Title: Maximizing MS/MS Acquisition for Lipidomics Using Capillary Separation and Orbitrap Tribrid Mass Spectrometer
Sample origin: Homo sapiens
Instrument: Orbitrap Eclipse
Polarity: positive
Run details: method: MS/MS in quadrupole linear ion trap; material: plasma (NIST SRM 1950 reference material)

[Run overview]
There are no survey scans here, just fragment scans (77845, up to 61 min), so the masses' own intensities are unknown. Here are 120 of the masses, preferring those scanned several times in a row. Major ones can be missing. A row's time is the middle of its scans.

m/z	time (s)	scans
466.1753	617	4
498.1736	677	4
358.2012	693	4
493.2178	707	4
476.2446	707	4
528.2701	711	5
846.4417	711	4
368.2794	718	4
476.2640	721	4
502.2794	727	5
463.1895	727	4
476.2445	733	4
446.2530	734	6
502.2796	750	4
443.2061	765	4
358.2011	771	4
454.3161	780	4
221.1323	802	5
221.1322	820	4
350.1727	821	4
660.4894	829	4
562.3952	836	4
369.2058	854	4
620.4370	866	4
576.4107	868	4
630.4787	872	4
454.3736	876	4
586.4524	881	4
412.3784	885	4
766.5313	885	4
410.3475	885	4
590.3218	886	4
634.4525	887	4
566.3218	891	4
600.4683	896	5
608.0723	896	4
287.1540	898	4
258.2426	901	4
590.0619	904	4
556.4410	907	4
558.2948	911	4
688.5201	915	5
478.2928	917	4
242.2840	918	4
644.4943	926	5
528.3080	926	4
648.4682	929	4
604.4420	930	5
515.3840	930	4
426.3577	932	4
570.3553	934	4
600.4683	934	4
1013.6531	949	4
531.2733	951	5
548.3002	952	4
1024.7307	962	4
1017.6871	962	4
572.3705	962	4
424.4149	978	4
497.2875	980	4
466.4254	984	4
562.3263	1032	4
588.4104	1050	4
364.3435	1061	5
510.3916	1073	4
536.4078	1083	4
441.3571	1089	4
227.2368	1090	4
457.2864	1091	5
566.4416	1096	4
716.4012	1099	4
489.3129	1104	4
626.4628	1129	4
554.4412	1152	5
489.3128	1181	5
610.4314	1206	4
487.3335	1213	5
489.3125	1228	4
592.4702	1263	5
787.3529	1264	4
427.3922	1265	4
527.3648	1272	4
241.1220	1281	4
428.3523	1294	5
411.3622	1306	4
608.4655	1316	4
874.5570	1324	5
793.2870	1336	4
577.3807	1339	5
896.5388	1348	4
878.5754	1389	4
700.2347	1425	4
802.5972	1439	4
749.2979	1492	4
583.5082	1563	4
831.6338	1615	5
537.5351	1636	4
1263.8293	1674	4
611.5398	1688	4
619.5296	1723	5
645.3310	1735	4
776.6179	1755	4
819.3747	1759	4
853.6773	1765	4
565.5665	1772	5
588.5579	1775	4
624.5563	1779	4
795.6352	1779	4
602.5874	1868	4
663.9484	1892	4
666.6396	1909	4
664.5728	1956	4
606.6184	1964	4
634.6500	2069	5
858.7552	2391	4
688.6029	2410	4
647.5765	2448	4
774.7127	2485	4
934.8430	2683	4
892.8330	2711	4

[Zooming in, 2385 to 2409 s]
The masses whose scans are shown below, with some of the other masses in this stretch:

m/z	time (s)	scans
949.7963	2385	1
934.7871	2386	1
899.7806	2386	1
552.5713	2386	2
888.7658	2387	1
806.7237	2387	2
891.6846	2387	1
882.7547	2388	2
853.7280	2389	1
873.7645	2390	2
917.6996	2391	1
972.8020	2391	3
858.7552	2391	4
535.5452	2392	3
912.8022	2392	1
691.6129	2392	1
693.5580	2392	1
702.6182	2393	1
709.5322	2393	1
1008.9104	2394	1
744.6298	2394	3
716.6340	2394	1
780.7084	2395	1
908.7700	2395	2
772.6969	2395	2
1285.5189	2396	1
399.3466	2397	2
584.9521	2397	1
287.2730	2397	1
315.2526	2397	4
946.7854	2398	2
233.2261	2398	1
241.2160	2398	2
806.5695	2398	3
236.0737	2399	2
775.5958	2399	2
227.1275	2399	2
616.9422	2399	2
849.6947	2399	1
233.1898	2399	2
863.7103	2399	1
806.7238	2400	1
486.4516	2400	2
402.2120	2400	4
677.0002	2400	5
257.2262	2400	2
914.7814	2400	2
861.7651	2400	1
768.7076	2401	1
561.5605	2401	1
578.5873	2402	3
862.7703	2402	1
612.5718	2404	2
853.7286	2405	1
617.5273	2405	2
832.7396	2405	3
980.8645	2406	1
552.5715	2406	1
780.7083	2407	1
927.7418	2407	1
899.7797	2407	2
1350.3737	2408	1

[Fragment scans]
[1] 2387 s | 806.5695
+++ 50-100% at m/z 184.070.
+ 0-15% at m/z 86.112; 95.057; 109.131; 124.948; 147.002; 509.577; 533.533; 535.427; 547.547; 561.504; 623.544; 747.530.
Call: Ion formula C46H81NO8P+; adduct and structure open.

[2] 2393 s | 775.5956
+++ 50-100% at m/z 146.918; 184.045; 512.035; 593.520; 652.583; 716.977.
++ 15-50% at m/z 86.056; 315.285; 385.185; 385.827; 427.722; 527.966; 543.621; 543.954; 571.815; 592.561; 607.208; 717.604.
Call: Probably PC 34:2, C42H80NO8P, as [M+NH4]+. Some main peaks are unassigned, so the spectrum may be mixed.

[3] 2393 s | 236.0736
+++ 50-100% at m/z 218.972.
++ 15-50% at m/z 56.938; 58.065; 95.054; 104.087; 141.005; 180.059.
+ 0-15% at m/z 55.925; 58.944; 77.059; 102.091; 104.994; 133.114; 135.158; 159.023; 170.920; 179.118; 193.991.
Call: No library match. No confident formula. Mass differences fit C2H8NO4P to 95.054.

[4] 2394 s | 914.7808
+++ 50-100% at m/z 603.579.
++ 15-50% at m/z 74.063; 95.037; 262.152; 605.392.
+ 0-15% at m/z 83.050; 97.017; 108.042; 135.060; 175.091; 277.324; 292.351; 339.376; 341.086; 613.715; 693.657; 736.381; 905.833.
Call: Best ion formula, uncertain: C57H104NO7+. Another ion of the same compound would help confirm this.

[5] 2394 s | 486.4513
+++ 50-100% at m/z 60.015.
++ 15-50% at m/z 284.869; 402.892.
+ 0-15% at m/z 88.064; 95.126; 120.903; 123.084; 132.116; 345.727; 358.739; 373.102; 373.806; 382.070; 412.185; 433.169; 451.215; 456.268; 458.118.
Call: Best ion formula, uncertain: C29H60NO4+. Some main peaks are unassigned, so the spectrum may be mixed.

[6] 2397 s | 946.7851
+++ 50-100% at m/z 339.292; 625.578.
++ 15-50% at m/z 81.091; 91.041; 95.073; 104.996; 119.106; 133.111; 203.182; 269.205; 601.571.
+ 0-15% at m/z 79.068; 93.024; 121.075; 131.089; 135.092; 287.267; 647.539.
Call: Ion formula C61H104NO6+; adduct and structure open. Likely class: Glycerolipids.
Fragment ions:
- 119.106 C6H15O2+
- 339.292 C24H37N+•
- 601.571 C44H73+
- 625.578 C42H75NO2+•
- 647.539 C44H71O3+

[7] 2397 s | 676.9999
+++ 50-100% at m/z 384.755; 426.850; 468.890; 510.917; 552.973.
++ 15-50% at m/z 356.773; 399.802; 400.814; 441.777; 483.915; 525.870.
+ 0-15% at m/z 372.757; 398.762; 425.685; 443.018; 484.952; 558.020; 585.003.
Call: Likely inorganic or metal-containing ion.

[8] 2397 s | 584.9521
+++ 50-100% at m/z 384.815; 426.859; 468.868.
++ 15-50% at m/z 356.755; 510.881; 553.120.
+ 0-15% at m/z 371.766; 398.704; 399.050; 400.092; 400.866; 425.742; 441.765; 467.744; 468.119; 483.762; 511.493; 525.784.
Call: Likely inorganic or metal-containing ion.

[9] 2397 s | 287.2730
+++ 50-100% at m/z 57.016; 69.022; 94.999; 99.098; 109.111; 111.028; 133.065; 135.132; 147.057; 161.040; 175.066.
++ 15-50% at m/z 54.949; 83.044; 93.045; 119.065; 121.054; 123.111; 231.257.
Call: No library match. No confident formula.

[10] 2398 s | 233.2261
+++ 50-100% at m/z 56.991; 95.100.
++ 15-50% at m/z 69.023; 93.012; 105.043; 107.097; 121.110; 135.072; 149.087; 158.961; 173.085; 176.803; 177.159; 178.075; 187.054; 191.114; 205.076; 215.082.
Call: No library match. No confident formula.

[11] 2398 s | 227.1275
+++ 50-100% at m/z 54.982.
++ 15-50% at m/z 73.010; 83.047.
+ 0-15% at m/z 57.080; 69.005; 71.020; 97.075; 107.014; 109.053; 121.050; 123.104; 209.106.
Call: Ion formula C12H19O4+; adduct and structure open. A better scan would help confirm this. Some main peaks are unassigned, so the spectrum may be mixed.

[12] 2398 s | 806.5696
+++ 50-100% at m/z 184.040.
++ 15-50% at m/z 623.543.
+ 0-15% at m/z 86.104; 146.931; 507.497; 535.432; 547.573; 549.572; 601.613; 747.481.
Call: Ion formula C46H81NO8P+; adduct and structure open. A better scan would help confirm this.

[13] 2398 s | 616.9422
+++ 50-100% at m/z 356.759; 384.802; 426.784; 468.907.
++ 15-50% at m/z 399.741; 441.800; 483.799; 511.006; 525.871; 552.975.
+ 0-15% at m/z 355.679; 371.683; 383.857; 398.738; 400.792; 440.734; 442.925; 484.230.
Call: Likely inorganic or metal-containing ion.

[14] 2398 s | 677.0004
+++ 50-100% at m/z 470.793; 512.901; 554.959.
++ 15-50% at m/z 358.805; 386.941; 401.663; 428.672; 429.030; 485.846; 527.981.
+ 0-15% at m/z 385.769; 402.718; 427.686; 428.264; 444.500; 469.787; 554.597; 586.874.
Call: Likely inorganic or metal-containing ion.

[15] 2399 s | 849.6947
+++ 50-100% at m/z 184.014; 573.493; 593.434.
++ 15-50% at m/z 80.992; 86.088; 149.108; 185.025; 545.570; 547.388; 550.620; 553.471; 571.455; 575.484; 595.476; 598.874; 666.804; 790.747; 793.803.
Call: Best ion formula, uncertain: C53H94NaO6+. Another ion of the same compound would help confirm this.

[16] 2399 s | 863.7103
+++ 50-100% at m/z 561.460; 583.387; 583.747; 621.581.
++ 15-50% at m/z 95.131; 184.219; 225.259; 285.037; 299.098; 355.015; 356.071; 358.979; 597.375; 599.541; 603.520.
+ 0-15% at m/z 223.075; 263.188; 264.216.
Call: Best ion formula, uncertain: C54H96NaO6+. Another ion of the same compound would help confirm this.

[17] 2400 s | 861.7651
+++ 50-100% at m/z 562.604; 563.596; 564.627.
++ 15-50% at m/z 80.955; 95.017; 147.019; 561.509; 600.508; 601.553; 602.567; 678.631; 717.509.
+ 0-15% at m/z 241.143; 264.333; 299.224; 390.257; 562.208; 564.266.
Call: Best ion formula, uncertain: C53H101N2O6+. Another ion of the same compound would help confirm this.

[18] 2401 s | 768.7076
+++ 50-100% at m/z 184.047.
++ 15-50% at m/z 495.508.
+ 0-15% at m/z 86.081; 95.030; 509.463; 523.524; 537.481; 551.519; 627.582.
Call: Best ion formula, uncertain: C47H94NO6+. Some main peaks are unassigned, so the spectrum may be mixed.

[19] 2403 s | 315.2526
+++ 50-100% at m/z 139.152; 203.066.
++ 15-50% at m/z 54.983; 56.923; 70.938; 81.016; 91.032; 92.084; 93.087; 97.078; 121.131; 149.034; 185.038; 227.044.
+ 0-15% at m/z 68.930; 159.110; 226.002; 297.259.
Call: Ion formula C18H35O4+; adduct and structure open. A better scan would help confirm this. Some main peaks are unassigned, so the spectrum may be mixed.

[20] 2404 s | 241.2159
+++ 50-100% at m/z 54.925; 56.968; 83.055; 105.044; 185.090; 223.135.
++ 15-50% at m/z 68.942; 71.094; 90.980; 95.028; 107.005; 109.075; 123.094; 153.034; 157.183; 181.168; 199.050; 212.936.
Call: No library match. No confident formula.

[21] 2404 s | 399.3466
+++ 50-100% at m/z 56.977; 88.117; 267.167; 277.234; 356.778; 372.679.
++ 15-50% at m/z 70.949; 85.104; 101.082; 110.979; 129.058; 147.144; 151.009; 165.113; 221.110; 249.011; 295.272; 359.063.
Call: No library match. No confident formula.

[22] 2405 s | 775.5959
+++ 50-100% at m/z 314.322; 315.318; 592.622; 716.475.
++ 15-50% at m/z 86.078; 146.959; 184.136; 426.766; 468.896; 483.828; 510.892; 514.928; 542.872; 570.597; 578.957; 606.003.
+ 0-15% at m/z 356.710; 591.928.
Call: Best ion formula, uncertain: C42H84N2O8P+.

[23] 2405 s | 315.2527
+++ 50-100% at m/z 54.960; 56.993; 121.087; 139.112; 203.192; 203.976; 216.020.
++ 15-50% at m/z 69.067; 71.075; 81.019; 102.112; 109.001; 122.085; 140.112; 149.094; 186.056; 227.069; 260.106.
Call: Best ion formula, uncertain: C18H35O4+. Some main peaks are unassigned, so the spectrum may be mixed.

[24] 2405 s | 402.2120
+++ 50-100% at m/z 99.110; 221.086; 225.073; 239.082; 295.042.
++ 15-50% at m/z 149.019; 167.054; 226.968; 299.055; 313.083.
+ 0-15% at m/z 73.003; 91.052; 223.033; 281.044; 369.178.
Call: Likely siloxane background ion. A better scan would help confirm this.

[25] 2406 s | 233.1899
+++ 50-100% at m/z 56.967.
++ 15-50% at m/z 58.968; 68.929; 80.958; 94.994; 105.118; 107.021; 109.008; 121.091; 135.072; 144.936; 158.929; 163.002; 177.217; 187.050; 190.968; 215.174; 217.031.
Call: Best ion formula, uncertain: C16H25O+. Some main peaks are unassigned, so the spectrum may be mixed.

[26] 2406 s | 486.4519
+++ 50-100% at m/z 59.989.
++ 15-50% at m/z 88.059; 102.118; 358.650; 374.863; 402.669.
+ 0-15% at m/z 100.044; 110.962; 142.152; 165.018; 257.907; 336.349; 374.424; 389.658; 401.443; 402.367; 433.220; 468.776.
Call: Best ion formula, uncertain: C29H60NO4+. Some main peaks are unassigned, so the spectrum may be mixed.

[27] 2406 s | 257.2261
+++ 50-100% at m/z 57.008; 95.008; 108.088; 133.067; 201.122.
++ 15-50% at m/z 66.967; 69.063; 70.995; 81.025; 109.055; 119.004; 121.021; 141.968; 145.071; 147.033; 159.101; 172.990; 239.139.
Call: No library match. No confident formula.

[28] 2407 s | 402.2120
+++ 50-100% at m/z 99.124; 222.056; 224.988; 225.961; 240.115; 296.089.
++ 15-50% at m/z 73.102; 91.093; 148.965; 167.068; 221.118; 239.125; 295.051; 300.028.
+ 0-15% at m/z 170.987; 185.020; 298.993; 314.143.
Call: Likely siloxane background ion. A better scan would help confirm this.

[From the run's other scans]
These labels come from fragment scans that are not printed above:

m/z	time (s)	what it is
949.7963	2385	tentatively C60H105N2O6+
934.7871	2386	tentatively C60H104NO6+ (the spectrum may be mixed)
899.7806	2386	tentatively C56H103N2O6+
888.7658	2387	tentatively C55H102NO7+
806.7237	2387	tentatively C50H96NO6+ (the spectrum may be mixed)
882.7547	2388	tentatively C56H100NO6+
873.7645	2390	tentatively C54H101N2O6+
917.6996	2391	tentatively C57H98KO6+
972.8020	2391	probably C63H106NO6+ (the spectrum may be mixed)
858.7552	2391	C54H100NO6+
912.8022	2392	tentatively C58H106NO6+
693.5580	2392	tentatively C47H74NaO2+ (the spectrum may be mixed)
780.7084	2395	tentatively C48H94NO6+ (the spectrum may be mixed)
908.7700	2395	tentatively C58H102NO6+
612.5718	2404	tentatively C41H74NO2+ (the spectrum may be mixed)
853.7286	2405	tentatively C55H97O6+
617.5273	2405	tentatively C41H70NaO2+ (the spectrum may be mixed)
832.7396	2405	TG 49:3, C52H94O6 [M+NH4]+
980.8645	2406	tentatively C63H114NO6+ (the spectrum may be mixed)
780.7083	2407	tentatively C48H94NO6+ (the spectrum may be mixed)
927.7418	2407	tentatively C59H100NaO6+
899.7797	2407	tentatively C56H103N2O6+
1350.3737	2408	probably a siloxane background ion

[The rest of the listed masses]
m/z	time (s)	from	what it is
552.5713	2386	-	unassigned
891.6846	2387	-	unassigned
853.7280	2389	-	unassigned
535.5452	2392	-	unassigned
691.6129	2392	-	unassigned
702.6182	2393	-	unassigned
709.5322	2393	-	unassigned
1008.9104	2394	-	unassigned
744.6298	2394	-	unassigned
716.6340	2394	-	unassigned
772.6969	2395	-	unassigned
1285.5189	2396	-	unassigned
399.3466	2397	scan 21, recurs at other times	unassigned (perhaps background, or a peak's tail)
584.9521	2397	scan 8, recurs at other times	probably an inorganic or metal-containing ion (perhaps background, or a peak's tail)
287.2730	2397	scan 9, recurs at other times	unassigned (perhaps background, or a peak's tail)
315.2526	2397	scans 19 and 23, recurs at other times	probably C18H35O4+ (the spectrum may be mixed) (perhaps background, or a peak's tail)
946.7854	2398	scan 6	C61H104NO6+
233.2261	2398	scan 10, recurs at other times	unassigned (perhaps background, or a peak's tail)
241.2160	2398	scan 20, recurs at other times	unassigned (perhaps background, or a peak's tail)
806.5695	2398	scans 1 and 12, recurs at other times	probably C46H81NO8P+ (perhaps background, or a peak's tail)
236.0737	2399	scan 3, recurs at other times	unassigned (perhaps background, or a peak's tail)
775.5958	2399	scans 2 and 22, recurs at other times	likely PC 34:2, C42H80NO8P [M+NH4]+ (the spectrum may be mixed) (perhaps background, or a peak's tail)
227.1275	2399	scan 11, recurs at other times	probably C12H19O4+ (the spectrum may be mixed) (perhaps background, or a peak's tail)
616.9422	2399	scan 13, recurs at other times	probably an inorganic or metal-containing ion (perhaps background, or a peak's tail)
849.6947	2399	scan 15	tentatively C53H94NaO6+
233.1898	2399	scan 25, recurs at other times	tentatively C16H25O+ (the spectrum may be mixed) (perhaps background, or a peak's tail)
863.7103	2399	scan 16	tentatively C54H96NaO6+
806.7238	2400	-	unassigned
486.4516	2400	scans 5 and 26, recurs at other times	tentatively C29H60NO4+ (the spectrum may be mixed) (perhaps background, or a peak's tail)
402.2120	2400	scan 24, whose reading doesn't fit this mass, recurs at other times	unassigned (perhaps background, or a peak's tail)
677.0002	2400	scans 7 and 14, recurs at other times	probably an inorganic or metal-containing ion (perhaps background, or a peak's tail)
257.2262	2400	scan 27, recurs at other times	unassigned (perhaps background, or a peak's tail)
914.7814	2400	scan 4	tentatively C57H104NO7+
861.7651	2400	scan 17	tentatively C53H101N2O6+
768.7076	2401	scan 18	tentatively C47H94NO6+ (the spectrum may be mixed)
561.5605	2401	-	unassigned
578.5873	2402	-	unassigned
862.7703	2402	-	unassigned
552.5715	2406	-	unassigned